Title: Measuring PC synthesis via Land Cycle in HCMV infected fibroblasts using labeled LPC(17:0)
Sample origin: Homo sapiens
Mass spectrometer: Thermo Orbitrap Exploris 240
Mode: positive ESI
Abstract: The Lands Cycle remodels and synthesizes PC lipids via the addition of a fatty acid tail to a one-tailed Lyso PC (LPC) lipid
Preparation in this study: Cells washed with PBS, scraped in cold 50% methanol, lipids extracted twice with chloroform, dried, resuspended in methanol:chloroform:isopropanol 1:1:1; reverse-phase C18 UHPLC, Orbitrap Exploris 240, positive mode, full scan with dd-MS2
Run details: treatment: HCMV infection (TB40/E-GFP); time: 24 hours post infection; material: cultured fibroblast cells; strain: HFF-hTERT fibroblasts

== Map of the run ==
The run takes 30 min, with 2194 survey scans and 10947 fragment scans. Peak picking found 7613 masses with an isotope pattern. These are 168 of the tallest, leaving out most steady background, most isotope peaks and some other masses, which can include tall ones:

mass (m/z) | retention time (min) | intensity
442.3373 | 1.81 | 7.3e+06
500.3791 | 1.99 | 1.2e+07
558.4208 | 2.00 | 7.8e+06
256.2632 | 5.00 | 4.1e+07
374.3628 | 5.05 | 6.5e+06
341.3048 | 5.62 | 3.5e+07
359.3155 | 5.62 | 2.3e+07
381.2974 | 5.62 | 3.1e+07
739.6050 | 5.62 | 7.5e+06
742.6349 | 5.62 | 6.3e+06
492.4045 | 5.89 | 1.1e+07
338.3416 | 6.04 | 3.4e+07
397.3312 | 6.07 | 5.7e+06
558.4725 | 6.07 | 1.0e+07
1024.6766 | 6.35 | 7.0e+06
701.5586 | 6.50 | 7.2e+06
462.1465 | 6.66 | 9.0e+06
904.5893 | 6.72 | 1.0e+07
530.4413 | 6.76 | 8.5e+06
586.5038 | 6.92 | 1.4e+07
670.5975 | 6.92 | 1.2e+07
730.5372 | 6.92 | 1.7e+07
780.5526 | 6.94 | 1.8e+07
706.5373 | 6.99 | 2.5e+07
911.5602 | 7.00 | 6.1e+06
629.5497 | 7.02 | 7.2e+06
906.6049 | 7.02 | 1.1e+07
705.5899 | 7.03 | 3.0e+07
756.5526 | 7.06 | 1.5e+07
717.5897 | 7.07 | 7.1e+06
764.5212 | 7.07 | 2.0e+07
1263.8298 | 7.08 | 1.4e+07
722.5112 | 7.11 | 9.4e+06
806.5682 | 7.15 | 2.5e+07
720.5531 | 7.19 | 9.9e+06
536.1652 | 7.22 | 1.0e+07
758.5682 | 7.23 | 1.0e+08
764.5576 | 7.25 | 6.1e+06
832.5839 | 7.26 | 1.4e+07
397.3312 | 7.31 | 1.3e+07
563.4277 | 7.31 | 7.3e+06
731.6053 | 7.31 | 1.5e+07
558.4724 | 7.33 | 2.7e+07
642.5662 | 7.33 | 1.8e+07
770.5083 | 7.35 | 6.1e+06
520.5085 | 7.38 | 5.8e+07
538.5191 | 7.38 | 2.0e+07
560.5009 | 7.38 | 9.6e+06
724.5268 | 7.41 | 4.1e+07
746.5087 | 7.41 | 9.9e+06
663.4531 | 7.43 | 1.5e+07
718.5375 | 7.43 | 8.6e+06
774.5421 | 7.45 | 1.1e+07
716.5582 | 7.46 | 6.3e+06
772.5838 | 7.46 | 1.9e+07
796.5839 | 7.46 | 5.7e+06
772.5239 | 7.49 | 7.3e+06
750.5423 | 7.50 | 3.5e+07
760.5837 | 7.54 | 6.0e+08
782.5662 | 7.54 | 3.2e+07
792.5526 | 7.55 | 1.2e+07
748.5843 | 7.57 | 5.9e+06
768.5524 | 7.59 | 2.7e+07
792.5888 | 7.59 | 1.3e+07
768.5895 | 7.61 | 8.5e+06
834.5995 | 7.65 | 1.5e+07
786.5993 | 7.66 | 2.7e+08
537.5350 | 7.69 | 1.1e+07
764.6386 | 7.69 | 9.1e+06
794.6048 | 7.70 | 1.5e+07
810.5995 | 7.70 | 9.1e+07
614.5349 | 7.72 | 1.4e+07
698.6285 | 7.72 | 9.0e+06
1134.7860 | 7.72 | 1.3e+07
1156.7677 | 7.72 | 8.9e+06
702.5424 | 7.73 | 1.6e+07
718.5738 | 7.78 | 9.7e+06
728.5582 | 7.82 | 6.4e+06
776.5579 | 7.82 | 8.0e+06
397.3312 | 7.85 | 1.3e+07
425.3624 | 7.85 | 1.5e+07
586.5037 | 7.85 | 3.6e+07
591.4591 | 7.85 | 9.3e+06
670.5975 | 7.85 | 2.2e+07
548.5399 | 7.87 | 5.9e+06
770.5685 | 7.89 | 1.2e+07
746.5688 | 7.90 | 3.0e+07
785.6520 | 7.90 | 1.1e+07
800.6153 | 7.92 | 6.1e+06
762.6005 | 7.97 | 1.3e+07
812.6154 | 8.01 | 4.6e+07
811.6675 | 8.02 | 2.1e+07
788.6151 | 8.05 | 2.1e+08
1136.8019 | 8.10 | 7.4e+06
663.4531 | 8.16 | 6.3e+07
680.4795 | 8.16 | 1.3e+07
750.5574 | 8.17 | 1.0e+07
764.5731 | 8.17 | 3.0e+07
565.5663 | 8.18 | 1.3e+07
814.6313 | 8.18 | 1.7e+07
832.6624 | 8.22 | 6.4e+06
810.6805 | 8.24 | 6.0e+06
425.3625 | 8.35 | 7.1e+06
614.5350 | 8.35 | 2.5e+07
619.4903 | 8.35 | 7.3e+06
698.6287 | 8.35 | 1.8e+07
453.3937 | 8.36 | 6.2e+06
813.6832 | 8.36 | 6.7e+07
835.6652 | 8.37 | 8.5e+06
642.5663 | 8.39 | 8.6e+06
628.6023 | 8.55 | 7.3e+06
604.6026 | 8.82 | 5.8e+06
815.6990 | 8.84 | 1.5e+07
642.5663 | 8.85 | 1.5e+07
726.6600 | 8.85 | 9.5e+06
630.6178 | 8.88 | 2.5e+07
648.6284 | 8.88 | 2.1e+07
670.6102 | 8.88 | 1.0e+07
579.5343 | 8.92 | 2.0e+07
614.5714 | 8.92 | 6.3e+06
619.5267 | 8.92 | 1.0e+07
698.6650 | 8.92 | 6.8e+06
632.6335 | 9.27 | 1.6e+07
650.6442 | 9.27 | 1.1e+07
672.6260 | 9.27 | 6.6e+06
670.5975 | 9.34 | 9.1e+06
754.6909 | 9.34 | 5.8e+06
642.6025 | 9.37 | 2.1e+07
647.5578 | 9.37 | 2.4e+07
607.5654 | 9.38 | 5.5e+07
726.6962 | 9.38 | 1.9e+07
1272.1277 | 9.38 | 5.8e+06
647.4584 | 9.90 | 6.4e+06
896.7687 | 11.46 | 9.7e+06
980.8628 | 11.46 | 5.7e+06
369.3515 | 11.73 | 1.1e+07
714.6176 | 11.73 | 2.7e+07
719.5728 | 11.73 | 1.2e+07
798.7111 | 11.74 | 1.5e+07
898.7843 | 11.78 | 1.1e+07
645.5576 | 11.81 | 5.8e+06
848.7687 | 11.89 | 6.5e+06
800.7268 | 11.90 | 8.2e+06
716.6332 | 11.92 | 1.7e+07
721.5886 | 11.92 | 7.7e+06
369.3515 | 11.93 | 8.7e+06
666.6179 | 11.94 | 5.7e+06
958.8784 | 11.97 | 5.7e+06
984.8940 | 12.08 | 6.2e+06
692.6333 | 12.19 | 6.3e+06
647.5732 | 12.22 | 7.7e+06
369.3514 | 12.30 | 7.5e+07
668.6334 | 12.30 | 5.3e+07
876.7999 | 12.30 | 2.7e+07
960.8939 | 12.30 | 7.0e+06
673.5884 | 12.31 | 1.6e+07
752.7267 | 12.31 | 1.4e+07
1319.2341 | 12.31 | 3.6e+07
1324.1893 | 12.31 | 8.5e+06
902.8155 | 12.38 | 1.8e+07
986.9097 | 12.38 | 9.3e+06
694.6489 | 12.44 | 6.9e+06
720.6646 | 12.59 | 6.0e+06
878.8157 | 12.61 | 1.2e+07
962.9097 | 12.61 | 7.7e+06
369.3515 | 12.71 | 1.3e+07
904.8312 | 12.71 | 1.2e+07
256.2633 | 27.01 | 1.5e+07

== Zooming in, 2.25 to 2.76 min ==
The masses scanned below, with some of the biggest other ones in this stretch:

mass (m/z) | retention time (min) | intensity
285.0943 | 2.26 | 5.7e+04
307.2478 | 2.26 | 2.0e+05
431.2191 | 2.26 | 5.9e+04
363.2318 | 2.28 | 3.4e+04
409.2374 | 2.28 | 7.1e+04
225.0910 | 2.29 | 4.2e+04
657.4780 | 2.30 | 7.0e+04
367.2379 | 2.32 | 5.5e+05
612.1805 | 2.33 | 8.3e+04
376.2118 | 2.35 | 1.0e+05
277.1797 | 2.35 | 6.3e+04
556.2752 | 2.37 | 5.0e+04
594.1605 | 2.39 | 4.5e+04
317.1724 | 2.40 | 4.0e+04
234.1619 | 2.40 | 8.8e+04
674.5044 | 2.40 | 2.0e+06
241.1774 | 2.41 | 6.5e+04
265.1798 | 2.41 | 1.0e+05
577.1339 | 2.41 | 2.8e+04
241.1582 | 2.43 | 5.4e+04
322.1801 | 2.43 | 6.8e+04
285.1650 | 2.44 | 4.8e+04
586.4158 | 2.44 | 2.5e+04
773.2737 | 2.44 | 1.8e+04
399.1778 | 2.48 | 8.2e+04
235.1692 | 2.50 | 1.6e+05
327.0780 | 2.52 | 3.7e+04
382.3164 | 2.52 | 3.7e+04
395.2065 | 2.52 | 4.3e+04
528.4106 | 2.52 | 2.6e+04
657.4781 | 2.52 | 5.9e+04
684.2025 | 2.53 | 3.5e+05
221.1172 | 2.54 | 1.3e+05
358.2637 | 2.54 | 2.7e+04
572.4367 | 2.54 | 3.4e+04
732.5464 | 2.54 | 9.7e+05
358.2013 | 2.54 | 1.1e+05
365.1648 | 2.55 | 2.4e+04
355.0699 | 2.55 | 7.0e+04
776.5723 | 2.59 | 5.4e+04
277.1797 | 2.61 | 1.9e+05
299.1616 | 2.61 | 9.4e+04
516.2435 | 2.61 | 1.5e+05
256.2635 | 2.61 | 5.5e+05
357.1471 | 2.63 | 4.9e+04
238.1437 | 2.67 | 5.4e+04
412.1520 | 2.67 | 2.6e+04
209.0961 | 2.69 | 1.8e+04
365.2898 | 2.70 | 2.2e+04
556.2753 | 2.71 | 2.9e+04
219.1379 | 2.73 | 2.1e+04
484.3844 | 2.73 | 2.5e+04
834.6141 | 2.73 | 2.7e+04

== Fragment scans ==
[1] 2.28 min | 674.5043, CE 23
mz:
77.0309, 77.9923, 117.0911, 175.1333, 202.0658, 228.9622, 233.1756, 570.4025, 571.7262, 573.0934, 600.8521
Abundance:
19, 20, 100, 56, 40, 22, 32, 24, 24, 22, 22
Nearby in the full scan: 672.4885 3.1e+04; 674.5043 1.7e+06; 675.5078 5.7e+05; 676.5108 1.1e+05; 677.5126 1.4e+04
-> Ion formula C33H72NO12+; adduct and structure open. This scan alone may not settle the call.

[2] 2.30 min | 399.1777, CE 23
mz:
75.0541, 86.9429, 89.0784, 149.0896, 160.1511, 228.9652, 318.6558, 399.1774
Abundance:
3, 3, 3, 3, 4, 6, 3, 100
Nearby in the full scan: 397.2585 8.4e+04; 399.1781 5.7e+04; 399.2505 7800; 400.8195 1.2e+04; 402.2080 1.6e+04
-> Tentative composition C21H28NaO6+. This scan alone may not settle the call.

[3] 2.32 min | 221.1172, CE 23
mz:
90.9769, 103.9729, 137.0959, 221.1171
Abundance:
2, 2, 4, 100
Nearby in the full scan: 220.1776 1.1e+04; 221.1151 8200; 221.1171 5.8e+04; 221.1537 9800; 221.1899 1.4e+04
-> Tentative composition C13H17O3+.

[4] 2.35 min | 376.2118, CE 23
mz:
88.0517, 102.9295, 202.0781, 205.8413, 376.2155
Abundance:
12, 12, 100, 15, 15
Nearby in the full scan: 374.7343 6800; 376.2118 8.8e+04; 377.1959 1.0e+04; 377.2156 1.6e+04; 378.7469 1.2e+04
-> Tentative composition C21H30NO5+. This ion alone may not settle the call. Estimated probability 0.70.
Assigned peaks: 202.0781 = C16H10+• | 376.2155 = C21H30NO5+ (precursor)

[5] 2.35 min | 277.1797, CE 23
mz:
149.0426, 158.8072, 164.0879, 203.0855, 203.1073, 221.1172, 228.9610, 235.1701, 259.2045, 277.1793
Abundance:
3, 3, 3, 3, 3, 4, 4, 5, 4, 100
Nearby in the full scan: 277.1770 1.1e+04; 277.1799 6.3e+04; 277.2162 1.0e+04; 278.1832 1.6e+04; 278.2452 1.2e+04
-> Tentative composition C17H25O3+.

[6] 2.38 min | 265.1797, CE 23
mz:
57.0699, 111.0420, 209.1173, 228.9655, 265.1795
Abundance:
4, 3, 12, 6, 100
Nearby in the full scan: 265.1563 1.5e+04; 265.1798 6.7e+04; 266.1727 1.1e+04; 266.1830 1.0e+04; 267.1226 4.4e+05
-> Tentative composition C16H25O3+. Estimated probability 0.79.
Assigned peaks: 57.0699 = C4H9+ | 209.1173 = C12H17O3+ | 265.1795 = C16H25O3+ (precursor)
Candidates for C16H24O3 [M+H]+, with the chance of each: Methyl 3,5-di-tert-butyl-4-hydroxybenzoate, COC(=O)c1cc(C(C)(C)C)c(O)c(C(C)(C)C)c1 9% | methyl 5-tert-butyl-2-(2-methylpropoxy)benzoate, COC(=O)c1cc(C(C)(C)C)ccc1OCC(C)C 4% | something else 87%

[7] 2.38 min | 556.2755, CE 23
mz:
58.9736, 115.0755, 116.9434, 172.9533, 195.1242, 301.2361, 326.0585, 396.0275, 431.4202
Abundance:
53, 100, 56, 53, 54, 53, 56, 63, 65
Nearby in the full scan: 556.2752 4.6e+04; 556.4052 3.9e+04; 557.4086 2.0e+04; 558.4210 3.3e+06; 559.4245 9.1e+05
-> Tentatively Leu-enkephalin, CC(C)CC(NC(=O)C(Cc1ccccc1)NC(=O)CNC(=O)CNC(=O)C(N)Cc1ccc(O)cc1)C(=O)O or a related isomer (C28H37N5O7, [M+H]+). Much of the strong signal is not assigned to this ion.

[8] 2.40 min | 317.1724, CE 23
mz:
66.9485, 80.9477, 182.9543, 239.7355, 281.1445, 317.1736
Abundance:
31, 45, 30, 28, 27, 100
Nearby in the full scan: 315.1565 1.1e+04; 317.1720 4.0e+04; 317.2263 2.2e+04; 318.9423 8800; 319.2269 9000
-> Tentative composition C17H26NaO4+. This scan alone may not settle the call.

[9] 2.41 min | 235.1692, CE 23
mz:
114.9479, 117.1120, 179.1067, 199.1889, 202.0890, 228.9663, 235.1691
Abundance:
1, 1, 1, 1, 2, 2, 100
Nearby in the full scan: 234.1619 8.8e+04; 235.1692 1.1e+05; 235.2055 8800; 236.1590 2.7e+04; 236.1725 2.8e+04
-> Ion formula C15H23O2+; adduct and structure open. This scan alone may not settle the call.

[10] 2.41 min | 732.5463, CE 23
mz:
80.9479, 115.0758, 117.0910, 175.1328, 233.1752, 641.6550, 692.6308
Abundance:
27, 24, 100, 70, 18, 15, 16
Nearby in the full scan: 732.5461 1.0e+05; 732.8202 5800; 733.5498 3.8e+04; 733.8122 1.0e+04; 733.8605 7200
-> [M+NH4]+ of C36H74O13, probably PPG (12), CC(O)COC(C)COC(C)COC(C)COC(C)COC(C)COC(C)COC(C)COC(C)COC(C)COC(C)COC(C)CO. Estimated probability 0.86. Class: Organooxygen compounds.
Assigned peaks: 115.0758 = C6H11O2+ | 117.0910 = C6H13O2+ | 175.1328 = C9H19O3+ | 233.1752 = C12H25O4+
Candidates for C36H74O13 [M+NH4]+, with the chance of each: PPG (12), CC(O)COC(C)COC(C)COC(C)COC(C)COC(C)COC(C)COC(C)COC(C)COC(C)COC(C)COC(C)CO 86% | something else 14%

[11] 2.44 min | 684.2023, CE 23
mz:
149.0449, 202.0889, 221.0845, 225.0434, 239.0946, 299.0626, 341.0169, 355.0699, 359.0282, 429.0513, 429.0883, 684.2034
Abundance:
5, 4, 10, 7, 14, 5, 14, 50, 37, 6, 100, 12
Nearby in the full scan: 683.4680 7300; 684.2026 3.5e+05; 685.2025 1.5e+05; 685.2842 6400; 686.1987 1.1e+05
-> Reads as siloxane background ion. Estimated probability 0.95.

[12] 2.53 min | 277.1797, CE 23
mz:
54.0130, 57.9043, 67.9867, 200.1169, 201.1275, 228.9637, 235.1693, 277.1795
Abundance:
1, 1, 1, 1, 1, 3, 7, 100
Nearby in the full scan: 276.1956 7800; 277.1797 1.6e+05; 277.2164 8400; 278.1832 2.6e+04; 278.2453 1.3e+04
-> Tentative composition C17H25O3+. Estimated probability 0.78.
Assigned peaks: 201.1275 = C14H17O+ | 235.1693 = C15H23O2+ | 277.1795 = C17H25O3+ (precursor)

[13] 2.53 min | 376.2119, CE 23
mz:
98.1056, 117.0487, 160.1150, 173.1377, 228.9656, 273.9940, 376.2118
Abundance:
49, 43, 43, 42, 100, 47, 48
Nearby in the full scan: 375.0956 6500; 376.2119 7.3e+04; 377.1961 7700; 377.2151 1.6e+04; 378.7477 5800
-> Tentative composition C21H30NO5+. This ion alone may not settle the call. Much of the strong signal is not assigned to this ion.

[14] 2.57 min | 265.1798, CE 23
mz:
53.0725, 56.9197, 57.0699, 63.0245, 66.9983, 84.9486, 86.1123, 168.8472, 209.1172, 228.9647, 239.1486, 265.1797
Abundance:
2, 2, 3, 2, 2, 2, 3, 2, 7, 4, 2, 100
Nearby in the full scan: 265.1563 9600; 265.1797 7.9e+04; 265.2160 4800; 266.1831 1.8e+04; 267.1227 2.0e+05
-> Tentative composition C16H25O3+.

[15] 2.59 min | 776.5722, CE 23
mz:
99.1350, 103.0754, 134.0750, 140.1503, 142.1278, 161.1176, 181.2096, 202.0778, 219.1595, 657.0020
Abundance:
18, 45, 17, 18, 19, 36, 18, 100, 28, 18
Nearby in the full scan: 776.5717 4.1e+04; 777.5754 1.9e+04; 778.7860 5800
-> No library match. No confident formula.

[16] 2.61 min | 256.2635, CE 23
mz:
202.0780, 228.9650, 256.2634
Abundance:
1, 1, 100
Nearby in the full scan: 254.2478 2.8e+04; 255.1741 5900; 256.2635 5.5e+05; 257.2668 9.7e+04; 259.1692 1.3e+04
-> Tentative composition C16H34NO+. This ion alone may not settle the call.

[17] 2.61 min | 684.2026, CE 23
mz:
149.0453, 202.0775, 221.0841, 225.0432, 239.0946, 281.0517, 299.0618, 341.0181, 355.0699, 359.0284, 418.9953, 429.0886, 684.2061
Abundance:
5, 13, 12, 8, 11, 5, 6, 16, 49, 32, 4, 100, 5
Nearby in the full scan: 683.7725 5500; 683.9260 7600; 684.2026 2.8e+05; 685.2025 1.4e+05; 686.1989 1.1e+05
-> Reads as siloxane background ion. Estimated probability 0.95.

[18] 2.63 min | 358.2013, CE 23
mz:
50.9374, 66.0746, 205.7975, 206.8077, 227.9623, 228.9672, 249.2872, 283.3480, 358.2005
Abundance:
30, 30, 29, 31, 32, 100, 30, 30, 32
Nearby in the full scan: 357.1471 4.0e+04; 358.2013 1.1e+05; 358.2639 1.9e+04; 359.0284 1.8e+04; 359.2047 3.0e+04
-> Tentative composition C21H28NO4+. This scan alone may not settle the call.

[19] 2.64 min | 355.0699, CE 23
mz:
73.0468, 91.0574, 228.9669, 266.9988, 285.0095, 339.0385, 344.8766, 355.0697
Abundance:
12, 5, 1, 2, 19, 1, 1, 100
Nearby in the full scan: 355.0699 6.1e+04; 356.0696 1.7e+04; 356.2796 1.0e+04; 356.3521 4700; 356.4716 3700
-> Reads as siloxane background ion. Estimated probability 0.95.

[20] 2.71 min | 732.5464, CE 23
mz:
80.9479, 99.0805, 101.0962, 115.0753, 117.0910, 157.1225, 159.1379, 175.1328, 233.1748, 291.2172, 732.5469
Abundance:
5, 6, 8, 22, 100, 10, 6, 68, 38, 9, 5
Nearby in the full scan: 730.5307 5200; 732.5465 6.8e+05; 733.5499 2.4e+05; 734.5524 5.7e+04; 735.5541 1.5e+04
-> [M+NH4]+ of C36H74O13, probably PPG (12), CC(O)COC(C)COC(C)COC(C)COC(C)COC(C)COC(C)COC(C)COC(C)COC(C)COC(C)COC(C)CO. Estimated probability 0.88. Class: Organooxygen compounds.
Assigned peaks: 99.0805 = C6H11O+ | 101.0962 = C6H13O+ | 115.0753 = C6H11O2+ | 117.0910 = C6H13O2+ | 157.1225 = C9H17O2+ | 159.1379 = C9H19O2+ | 175.1328 = C9H19O3+ | 233.1748 = C12H25O4+ | 291.2172 = C15H31O5+ | 732.5469 = C36H78NO13+ (precursor)
Candidates for C36H74O13 [M+NH4]+, with the chance of each: PPG (12), CC(O)COC(C)COC(C)COC(C)COC(C)COC(C)COC(C)COC(C)COC(C)COC(C)COC(C)COC(C)CO 88% | something else 12%

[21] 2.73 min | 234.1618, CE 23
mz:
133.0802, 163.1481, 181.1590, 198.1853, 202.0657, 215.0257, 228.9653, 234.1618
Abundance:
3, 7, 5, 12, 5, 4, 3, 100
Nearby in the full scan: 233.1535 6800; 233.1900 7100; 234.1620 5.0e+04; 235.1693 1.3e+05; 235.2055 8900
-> Tentative composition C12H25ClNO+. This scan alone may not settle the call.

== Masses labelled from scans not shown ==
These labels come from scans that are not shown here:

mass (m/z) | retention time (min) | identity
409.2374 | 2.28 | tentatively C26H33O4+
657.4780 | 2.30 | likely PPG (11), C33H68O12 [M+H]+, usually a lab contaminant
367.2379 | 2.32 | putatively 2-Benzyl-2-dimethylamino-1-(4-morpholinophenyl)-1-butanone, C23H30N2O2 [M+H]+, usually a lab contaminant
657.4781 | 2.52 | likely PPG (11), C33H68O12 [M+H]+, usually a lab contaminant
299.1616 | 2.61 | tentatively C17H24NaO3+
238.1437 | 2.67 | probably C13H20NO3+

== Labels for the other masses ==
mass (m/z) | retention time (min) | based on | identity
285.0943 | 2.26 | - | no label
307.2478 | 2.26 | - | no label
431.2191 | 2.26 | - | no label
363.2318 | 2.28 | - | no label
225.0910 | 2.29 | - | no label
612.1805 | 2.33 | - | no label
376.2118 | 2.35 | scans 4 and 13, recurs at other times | tentatively C21H30NO5+ (perhaps background, or a peak's tail)
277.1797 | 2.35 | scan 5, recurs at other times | tentatively C17H25O3+ (perhaps background, or a peak's tail)
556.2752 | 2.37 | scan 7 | tentatively Leu-enkephalin or an isomer, C28H37N5O7 [M+H]+ (the spectrum may be mixed), often an added standard
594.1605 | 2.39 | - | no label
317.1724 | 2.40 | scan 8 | tentatively C17H26NaO4+
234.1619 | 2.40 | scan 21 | tentatively C12H25ClNO+
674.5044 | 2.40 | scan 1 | probably C33H72NO12+
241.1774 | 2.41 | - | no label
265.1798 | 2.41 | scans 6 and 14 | tentatively C16H25O3+
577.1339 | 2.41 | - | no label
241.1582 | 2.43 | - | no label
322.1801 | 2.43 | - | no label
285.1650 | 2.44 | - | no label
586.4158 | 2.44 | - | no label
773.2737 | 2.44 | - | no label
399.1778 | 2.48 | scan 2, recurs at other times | tentatively C21H28NaO6+ (perhaps background, or a peak's tail)
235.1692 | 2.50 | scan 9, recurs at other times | probably C15H23O2+ (perhaps background, or a peak's tail)
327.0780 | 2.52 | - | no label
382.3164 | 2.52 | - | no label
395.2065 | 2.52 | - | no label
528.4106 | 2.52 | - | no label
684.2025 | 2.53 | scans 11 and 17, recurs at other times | probably a siloxane background ion (perhaps background, or a peak's tail)
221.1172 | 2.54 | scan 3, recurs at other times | tentatively C13H17O3+ (perhaps background, or a peak's tail)
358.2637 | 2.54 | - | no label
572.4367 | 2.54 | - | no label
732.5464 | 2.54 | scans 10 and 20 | likely PPG (12), C36H74O13 [M+NH4]+, usually a lab contaminant
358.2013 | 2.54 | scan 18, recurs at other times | tentatively C21H28NO4+ (perhaps background, or a peak's tail)
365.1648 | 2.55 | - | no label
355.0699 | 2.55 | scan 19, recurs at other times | probably a siloxane background ion (perhaps background, or a peak's tail)
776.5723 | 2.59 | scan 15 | no label
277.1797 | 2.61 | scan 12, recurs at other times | tentatively C17H25O3+ (perhaps background, or a peak's tail)
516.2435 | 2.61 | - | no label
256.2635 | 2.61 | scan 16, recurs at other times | tentatively C16H34NO+ (perhaps background, or a peak's tail)
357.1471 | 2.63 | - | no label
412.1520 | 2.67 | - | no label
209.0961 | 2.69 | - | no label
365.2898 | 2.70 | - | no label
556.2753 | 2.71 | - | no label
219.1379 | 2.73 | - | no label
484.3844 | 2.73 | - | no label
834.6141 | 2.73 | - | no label